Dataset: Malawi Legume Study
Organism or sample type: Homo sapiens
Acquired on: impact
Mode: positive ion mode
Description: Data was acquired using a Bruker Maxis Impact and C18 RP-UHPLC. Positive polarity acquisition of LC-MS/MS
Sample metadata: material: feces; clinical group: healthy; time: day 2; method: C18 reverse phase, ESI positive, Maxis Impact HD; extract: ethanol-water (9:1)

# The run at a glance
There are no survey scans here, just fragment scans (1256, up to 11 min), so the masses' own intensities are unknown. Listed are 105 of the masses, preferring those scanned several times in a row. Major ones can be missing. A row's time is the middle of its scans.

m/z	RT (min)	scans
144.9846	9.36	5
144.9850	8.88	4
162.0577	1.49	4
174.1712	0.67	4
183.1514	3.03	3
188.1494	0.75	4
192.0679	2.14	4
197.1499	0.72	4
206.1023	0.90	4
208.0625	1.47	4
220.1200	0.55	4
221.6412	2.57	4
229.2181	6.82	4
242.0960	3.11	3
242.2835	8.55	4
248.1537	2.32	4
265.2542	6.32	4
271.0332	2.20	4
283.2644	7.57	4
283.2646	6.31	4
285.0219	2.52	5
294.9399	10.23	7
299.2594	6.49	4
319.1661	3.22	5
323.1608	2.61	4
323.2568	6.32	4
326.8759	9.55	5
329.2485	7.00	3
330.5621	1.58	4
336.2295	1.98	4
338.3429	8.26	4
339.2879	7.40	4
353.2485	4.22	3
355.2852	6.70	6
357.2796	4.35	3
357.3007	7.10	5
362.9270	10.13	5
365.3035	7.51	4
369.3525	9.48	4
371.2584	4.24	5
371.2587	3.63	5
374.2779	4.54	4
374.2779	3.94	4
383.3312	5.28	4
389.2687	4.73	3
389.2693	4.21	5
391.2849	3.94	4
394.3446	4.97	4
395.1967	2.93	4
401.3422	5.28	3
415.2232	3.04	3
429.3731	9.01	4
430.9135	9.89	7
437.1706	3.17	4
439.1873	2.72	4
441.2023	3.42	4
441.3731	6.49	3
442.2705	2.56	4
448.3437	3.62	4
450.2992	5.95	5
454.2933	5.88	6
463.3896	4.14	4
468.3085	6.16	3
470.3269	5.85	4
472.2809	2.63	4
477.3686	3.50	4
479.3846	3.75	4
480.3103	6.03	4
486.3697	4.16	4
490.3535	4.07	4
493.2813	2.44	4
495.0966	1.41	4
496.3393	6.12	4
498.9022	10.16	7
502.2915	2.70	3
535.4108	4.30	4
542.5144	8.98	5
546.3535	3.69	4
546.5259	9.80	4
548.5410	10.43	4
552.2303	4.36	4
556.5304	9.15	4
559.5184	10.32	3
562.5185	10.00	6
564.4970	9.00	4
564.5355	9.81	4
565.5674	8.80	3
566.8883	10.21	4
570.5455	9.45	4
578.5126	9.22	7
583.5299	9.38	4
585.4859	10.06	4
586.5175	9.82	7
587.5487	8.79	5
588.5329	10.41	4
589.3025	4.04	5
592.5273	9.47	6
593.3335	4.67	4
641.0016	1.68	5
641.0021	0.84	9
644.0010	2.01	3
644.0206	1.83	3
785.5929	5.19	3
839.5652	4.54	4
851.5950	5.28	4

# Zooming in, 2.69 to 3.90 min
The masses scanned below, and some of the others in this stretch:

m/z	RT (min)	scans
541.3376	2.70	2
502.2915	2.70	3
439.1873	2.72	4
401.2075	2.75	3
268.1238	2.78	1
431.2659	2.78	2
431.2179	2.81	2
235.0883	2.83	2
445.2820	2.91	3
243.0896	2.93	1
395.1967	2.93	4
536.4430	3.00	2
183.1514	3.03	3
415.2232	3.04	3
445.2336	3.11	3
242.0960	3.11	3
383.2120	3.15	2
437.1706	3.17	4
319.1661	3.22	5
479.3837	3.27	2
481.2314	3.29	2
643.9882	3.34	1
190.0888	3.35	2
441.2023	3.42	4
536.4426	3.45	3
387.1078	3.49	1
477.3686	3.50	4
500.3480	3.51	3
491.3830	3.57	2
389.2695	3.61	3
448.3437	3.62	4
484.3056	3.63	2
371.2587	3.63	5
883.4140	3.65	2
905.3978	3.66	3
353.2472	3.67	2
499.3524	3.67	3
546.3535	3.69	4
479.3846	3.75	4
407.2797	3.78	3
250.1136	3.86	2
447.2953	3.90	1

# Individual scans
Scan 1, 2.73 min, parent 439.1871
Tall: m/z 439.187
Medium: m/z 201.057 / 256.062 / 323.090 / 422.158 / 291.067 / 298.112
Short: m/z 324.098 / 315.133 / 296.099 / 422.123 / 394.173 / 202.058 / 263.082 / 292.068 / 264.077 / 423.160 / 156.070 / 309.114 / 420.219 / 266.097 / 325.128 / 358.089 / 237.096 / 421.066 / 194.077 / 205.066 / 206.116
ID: The ion is C24H27N2O6+.
Peak formulas, by exact mass: 205.066 C15H9O+ | 206.116 C12H16NO2+ | 256.062 C14H10NO4+ loss of C10H17NO2 | 263.082 C16H11N2O2+ loss of C8H16O4 | 309.114 C19H17O4+ loss of C5H10N2O2 | 315.133 C17H19N2O4+ loss of C7H8O2 | 323.090 C19H15O5+ loss of C5H12N2O | 422.158 C24H24NO6+ loss of NH3 | 439.187 C24H27N2O6+ precursor

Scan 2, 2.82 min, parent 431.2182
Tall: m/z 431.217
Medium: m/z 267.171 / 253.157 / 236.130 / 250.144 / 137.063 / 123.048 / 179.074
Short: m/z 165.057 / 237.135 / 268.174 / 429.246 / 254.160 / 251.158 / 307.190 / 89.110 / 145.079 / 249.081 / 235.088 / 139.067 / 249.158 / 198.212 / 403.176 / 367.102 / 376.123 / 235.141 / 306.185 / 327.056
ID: C23H31N2O6+; most likely C23H30N2O6 as [M+H]+. No structure assigned. Likely class: Phenols.
Peak formulas, by exact mass: 235.088 C15H11N2O+ | 236.130 C13H18NO3+ loss of C10H13NO3 | 250.144 C14H20NO3+ loss of C9H11NO3 | 253.157 C13H21N2O3+ loss of C10H10O3 | 267.171 C14H23N2O3+ loss of C9H8O3 | 306.185 C21H24NO+ loss of C2H7NO5 | 307.190 C18H27O4+ loss of C5H4N2O2 | 431.217 C23H31N2O6+ precursor
Ranked candidates for C23H30N2O6 [M+H]+: 19% COc1cc(CCC(=O)NCCCCNC(=O)CCc2ccc(O)c(O)c2)ccc1O (in silico) | 4% COc1ccc(CCC(=O)NCCCCNC(=O)CCc2ccc(O)c(O)c2)cc1O (in silico) | 77% something else

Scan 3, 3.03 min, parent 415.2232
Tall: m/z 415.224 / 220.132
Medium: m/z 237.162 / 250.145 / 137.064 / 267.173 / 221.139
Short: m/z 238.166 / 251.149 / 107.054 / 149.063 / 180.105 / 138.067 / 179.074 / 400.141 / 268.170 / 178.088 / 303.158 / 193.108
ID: C23H31N2O5+; most likely C23H30N2O5 as [M+H]+. No structure assigned. Likely class: Phenols.
Peak formulas, by exact mass: 193.108 C8H17O5+ | 220.132 C13H18NO2+ loss of C10H13NO3 | 250.145 C14H20NO3+ loss of C9H11NO2 | 267.173 C19H23O+ loss of C4H8N2O4 | 268.170 C18H22NO+ loss of C5H9NO4 | 303.158 C18H23O4+ loss of C5H8N2O | 415.224 C23H31N2O5+ precursor
Ranked candidates for C23H30N2O5 [M+H]+: 20% COc1cc(CCC(=O)NCCCCNC(=O)CCc2ccc(O)cc2)ccc1O (in silico) | 80% something else

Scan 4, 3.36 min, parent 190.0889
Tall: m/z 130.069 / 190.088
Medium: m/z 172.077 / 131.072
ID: C8H16NO2S+; most likely C8H15NO2S as [M+H]+. No structure assigned. This scan alone may not settle the call.
Peak formulas, by exact mass: 130.069 C6H12NS+ loss of C2H4O2 | 190.088 C8H16NO2S+ precursor

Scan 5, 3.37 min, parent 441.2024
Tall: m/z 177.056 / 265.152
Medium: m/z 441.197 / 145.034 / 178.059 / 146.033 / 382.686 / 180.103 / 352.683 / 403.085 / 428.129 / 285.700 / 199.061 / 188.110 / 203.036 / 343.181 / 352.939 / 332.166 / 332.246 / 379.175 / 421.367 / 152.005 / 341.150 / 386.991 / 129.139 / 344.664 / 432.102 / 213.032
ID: [M+H]+ of C24H28N2O6; probably Diferuloyl putrescine, COc1cc(C=CC(=O)NCCCCNC(=O)C=Cc2ccc(O)c(OC)c2)ccc1O or a near isomer.
Peak formulas, by exact mass: 129.139 C7H17N2+ | 180.103 C10H14NO2+ | 199.061 C9H11O5+ | 332.166 C22H22NO2+ loss of C2H7NO4 | 341.150 C19H21N2O4+ loss of C5H8O2 | 343.181 C23H23N2O+ | 441.197 C24H29N2O6+ precursor
Ranked candidates for C24H28N2O6 [M+H]+: 45% Diferuloyl putrescine, COc1cc(C=CC(=O)NCCCCNC(=O)C=Cc2ccc(O)c(OC)c2)ccc1O | 9% COc1ccc(C=CC(=O)NCCCCNC(=O)C=Cc2ccc(OC)c(O)c2)cc1O | 46% something else

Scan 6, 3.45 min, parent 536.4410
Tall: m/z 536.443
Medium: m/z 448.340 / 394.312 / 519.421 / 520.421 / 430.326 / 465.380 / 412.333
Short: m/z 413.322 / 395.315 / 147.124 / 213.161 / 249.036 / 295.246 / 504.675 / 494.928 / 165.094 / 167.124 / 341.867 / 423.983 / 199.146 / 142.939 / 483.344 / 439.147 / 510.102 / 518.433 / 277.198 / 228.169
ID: Ion formula probably C31H58N3O4+.

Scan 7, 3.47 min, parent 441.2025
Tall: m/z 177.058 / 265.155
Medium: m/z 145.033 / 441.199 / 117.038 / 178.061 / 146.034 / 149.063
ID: [M+H]+ of C24H28N2O6; a weak lead is Diferuloyl putrescine, COc1cc(C=CC(=O)NCCCCNC(=O)C=Cc2ccc(O)c(OC)c2)ccc1O or something close to it. This scan alone may not settle the call.
Peak formulas, by exact mass: 265.155 C14H21N2O3+ loss of C10H8O3 | 441.199 C24H29N2O6+ precursor
Ranked candidates for C24H28N2O6 [M+H]+: 39% Diferuloyl putrescine, COc1cc(C=CC(=O)NCCCCNC(=O)C=Cc2ccc(O)c(OC)c2)ccc1O | 11% COc1ccc(C=CC(=O)NCCCCNC(=O)C=Cc2ccc(OC)c(O)c2)cc1O | 3% COc1cc(C=CC(=O)NCCCCNC(=O)C=Cc2cccc(O)c2OC)ccc1O | 47% something else

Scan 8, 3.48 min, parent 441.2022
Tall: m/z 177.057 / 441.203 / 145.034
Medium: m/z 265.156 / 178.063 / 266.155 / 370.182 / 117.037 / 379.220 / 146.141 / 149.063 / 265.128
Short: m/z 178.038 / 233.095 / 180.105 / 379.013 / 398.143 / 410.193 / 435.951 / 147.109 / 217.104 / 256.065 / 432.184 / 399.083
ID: [M+H]+ of C24H28N2O6; probably Diferuloyl putrescine, COc1cc(C=CC(=O)NCCCCNC(=O)C=Cc2ccc(O)c(OC)c2)ccc1O or a near isomer. Likely class: Cinnamic acids and derivatives.
Peak formulas, by exact mass: 233.095 C17H13O+ | 265.156 C14H21N2O3+ loss of C10H8O3 | 266.155 C18H20NO+ loss of C6H9NO5 | 441.203 C24H29N2O6+ precursor
Ranked candidates for C24H28N2O6 [M+H]+: 45% Diferuloyl putrescine, COc1cc(C=CC(=O)NCCCCNC(=O)C=Cc2ccc(O)c(OC)c2)ccc1O | 16% COc1ccc(C=CC(=O)NCCCCNC(=O)C=Cc2ccc(OC)c(O)c2)cc1O | 4% COc1cc(C=CC(=O)NCCCCNC(=O)C=Cc2cccc(O)c2OC)ccc1O | 35% something else

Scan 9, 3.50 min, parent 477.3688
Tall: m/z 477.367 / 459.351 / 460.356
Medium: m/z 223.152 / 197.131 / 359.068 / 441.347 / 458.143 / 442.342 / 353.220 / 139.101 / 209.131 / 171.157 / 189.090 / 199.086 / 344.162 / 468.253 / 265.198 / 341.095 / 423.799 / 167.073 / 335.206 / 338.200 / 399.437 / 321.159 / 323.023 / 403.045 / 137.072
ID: Precursor loses 2 H2O to 441.347.

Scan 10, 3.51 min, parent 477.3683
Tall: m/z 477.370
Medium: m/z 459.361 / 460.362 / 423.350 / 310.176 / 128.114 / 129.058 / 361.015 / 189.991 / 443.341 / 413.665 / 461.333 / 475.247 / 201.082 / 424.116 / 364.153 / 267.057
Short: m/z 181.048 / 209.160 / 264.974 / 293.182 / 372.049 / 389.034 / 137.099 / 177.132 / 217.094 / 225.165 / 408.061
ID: Ion formula probably C28H49N2O4+.

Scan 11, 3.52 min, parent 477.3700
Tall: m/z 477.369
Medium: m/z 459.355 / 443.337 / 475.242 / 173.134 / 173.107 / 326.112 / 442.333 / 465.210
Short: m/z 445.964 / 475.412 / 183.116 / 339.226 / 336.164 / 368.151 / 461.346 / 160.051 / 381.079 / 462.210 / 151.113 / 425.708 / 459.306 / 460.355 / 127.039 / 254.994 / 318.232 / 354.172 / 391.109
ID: Precursor loses H2O + NH3 to 442.333. By mass alone: 173.134 C13H17+.

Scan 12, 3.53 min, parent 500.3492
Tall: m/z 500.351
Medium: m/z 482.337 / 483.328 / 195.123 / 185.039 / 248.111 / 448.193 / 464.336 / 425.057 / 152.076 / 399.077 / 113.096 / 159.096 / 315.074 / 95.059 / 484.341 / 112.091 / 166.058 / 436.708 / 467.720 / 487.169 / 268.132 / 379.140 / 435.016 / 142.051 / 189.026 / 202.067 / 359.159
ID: Ion formula probably C29H46N3O4+.

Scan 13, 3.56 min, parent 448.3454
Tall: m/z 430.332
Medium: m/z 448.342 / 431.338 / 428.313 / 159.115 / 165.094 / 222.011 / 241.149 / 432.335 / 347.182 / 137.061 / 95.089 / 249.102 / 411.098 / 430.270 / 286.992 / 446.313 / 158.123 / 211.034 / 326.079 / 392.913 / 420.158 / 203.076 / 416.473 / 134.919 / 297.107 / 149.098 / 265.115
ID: The ion is C27H46NO4+. This scan alone may not settle the call.
Peak formulas, by exact mass: 137.061 C8H9O2+ | 430.332 C27H44NO3+ loss of H2O | 448.342 C27H46NO4+ precursor

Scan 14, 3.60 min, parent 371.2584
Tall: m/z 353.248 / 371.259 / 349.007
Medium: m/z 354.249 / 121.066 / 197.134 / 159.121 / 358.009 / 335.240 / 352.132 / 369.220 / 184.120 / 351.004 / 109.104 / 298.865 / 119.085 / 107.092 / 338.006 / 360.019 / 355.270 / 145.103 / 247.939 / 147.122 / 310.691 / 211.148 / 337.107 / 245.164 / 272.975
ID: The ion is C24H35O3+.

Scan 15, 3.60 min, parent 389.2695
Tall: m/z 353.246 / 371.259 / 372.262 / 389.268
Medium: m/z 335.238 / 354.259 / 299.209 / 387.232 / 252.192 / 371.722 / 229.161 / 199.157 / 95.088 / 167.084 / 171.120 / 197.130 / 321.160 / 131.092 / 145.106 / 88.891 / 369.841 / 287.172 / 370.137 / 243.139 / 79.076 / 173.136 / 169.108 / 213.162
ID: The ion is C24H37O4+.
Peak formulas, by exact mass: 243.139 C16H19O2+ loss of C8H18O2 | 335.238 C24H31O+ loss of 3 H2O | 353.246 C24H33O2+ loss of 2 H2O | 371.259 C24H35O3+ loss of H2O | 389.268 C24H37O4+ precursor
Ranked candidates: 25% 3,12-Diketocholanic acid, CC(CCC(=O)O)C1CCC2C3CCC4CC(=O)CCC4(C)C3CC(=O)C12C as [M+H]+ | 5% 7-Ketodeoxycholic acid, CC(CCC(=O)O)C1CCC2C3C(=O)CC4CC(O)CCC4(C)C3CC(O)C12C as [M+H-H2O]+ | 4% 3beta-Hydroxy-11-oxo-5beta-chol-8-en-24-oic Acid, CC(CCC(=O)O)C1CCC2C3=C(C(=O)CC21C)C1(C)CCC(O)CC1CC3 as [M+H]+ | 66% something else

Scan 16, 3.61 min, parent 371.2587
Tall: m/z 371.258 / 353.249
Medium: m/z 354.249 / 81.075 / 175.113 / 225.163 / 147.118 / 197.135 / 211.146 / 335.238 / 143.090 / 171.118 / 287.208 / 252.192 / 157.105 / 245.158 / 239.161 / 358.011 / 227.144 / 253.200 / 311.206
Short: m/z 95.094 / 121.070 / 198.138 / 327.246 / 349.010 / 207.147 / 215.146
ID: The ion is C24H35O3+.
Peak formulas, by exact mass: 171.118 C13H15+ | 175.113 C12H15O+ loss of C12H20O2 | 225.163 C17H21+ loss of C7H14O3 | 227.144 C16H19O+ loss of C8H16O2 | 335.238 C24H31O+ loss of 2 H2O | 353.249 C24H33O2+ loss of H2O | 371.258 C24H35O3+ precursor

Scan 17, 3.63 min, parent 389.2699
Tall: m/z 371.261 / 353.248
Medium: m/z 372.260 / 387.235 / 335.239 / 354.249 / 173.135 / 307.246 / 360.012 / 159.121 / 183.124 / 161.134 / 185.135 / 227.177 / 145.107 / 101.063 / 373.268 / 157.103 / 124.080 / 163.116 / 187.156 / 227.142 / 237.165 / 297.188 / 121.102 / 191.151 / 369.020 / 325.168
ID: C24H37O4+; most likely C24H36O4 as [M+H]+. No structure assigned. Likely class: Steroids and steroid derivatives.
Peak formulas, by exact mass: 121.102 C9H13+ | 227.142 C16H19O+ loss of C8H18O3 | 335.239 C24H31O+ loss of 3 H2O | 353.248 C24H33O2+ loss of 2 H2O | 371.261 C24H35O3+ loss of H2O
Ranked candidates for C24H36O4 [M+H]+: 25% 3,12-Diketocholanic acid, CC(CCC(=O)O)C1CCC2C3CCC4CC(=O)CCC4(C)C3CC(=O)C12C | 7% 3alpha-Hydroxy-15-oxo-5beta-chol-8-en-24-oic Acid, CC(CCC(=O)O)C1CC(=O)C2C3=C(CCC21C)C1(C)CCC(O)CC1CC3 | 6% 3beta-Hydroxy-11-oxo-5beta-chol-8-en-24-oic Acid, CC(CCC(=O)O)C1CCC2C3=C(C(=O)CC21C)C1(C)CCC(O)CC1CC3 | 6% 7,12-Dioxo-5beta-cholan-24-oic acid, CC(CCC(=O)O)C1CCC2C3C(=O)CC4CCCCC4(C)C3CC(=O)C12C | 56% something else

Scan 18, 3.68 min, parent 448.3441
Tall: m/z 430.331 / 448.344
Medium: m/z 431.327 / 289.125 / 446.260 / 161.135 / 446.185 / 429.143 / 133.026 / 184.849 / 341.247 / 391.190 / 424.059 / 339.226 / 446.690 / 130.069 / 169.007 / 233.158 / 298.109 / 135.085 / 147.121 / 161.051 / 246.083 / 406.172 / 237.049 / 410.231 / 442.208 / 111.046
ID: Ion formula probably C27H46NO4+.
Peak formulas, by exact mass: 430.331 C27H44NO3+ loss of H2O | 448.344 C27H46NO4+ precursor

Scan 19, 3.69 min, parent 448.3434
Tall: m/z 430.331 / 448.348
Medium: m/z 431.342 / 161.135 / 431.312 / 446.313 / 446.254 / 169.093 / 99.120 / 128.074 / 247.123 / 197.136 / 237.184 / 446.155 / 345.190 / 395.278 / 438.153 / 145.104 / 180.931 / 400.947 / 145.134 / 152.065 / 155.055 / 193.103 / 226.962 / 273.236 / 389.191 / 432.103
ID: The ion is C27H46NO4+. Likely class: Steroids and steroid derivatives.
Peak formulas, by exact mass: 193.103 C15H13+ | 237.184 C15H25O2+ | 430.331 C27H44NO3+ loss of H2O | 431.312 C27H43O4+ loss of NH3

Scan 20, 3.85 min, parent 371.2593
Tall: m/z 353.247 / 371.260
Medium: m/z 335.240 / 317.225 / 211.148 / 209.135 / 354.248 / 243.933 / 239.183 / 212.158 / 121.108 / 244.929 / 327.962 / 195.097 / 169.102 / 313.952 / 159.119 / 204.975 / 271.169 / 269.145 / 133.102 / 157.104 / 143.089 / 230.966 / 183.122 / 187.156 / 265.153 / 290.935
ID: This mass peaks at the same time as that of scan 17, and the two masses fit one molecule, C24H36O4, as [M+H]+ there and [M+H-H2O]+ here. So this ion is probably C24H35O3+.
Peak formulas, by exact mass: 133.102 C10H13+ | 169.102 C13H13+ | 211.148 C16H19+ loss of C8H16O3 | 271.169 C18H23O2+ loss of C6H12O | 317.225 C24H29+ loss of 3 H2O | 353.247 C24H33O2+ loss of H2O | 371.260 C24H35O3+ precursor

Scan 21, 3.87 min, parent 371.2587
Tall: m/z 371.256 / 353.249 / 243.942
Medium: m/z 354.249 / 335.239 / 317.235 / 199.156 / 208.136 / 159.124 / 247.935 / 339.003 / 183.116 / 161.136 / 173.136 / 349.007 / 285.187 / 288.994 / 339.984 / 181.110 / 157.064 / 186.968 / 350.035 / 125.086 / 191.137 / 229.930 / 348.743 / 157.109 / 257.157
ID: This mass peaks at the same time as that of scan 17, and the two masses fit one molecule, C24H36O4, as [M+H]+ there and [M+H-H2O]+ here. That would make the ion C24H35O3+.

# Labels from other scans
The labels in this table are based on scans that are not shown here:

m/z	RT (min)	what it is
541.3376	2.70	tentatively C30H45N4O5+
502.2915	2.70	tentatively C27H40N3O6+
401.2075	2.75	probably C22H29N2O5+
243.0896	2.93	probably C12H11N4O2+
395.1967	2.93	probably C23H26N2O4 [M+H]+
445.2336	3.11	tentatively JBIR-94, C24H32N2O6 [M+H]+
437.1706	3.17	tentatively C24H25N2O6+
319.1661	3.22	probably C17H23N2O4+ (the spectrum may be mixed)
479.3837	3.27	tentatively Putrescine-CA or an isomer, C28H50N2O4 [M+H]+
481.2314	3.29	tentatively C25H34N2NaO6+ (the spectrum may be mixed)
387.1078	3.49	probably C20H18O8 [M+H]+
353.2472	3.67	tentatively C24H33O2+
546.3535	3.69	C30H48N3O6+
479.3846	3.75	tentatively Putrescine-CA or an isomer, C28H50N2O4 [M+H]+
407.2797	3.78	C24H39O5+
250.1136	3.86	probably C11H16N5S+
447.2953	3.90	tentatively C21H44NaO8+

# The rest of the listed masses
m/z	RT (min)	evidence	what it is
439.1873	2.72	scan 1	C24H27N2O6+
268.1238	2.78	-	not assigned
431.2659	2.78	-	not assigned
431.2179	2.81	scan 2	probably C23H30N2O6 [M+H]+
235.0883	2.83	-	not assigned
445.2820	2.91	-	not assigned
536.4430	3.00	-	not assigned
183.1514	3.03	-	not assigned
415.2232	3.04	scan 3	probably C23H30N2O5 [M+H]+
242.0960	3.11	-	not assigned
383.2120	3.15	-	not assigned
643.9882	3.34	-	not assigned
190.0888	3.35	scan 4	probably C8H15NO2S [M+H]+
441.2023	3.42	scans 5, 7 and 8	likely Diferuloyl putrescine or an isomer, C24H28N2O6 [M+H]+
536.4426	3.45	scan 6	tentatively C31H58N3O4+
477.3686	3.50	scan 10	tentatively C28H49N2O4+
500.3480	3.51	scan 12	tentatively C29H46N3O4+
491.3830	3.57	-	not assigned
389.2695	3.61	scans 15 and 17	probably C24H36O4 [M+H]+
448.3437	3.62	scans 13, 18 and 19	probably C27H46NO4+
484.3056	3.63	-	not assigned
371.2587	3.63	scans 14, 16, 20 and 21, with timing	probably [M+H-H2O]+ of the molecule that gives 389.2695 (C24H36O4)
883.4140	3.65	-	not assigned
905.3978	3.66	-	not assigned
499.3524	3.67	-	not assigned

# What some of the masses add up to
- At 3.61 min, 2 masses probably come from one molecule, C24H36O4: 389.2695 [M+H]+ and 371.2587 [M+H-H2O]+.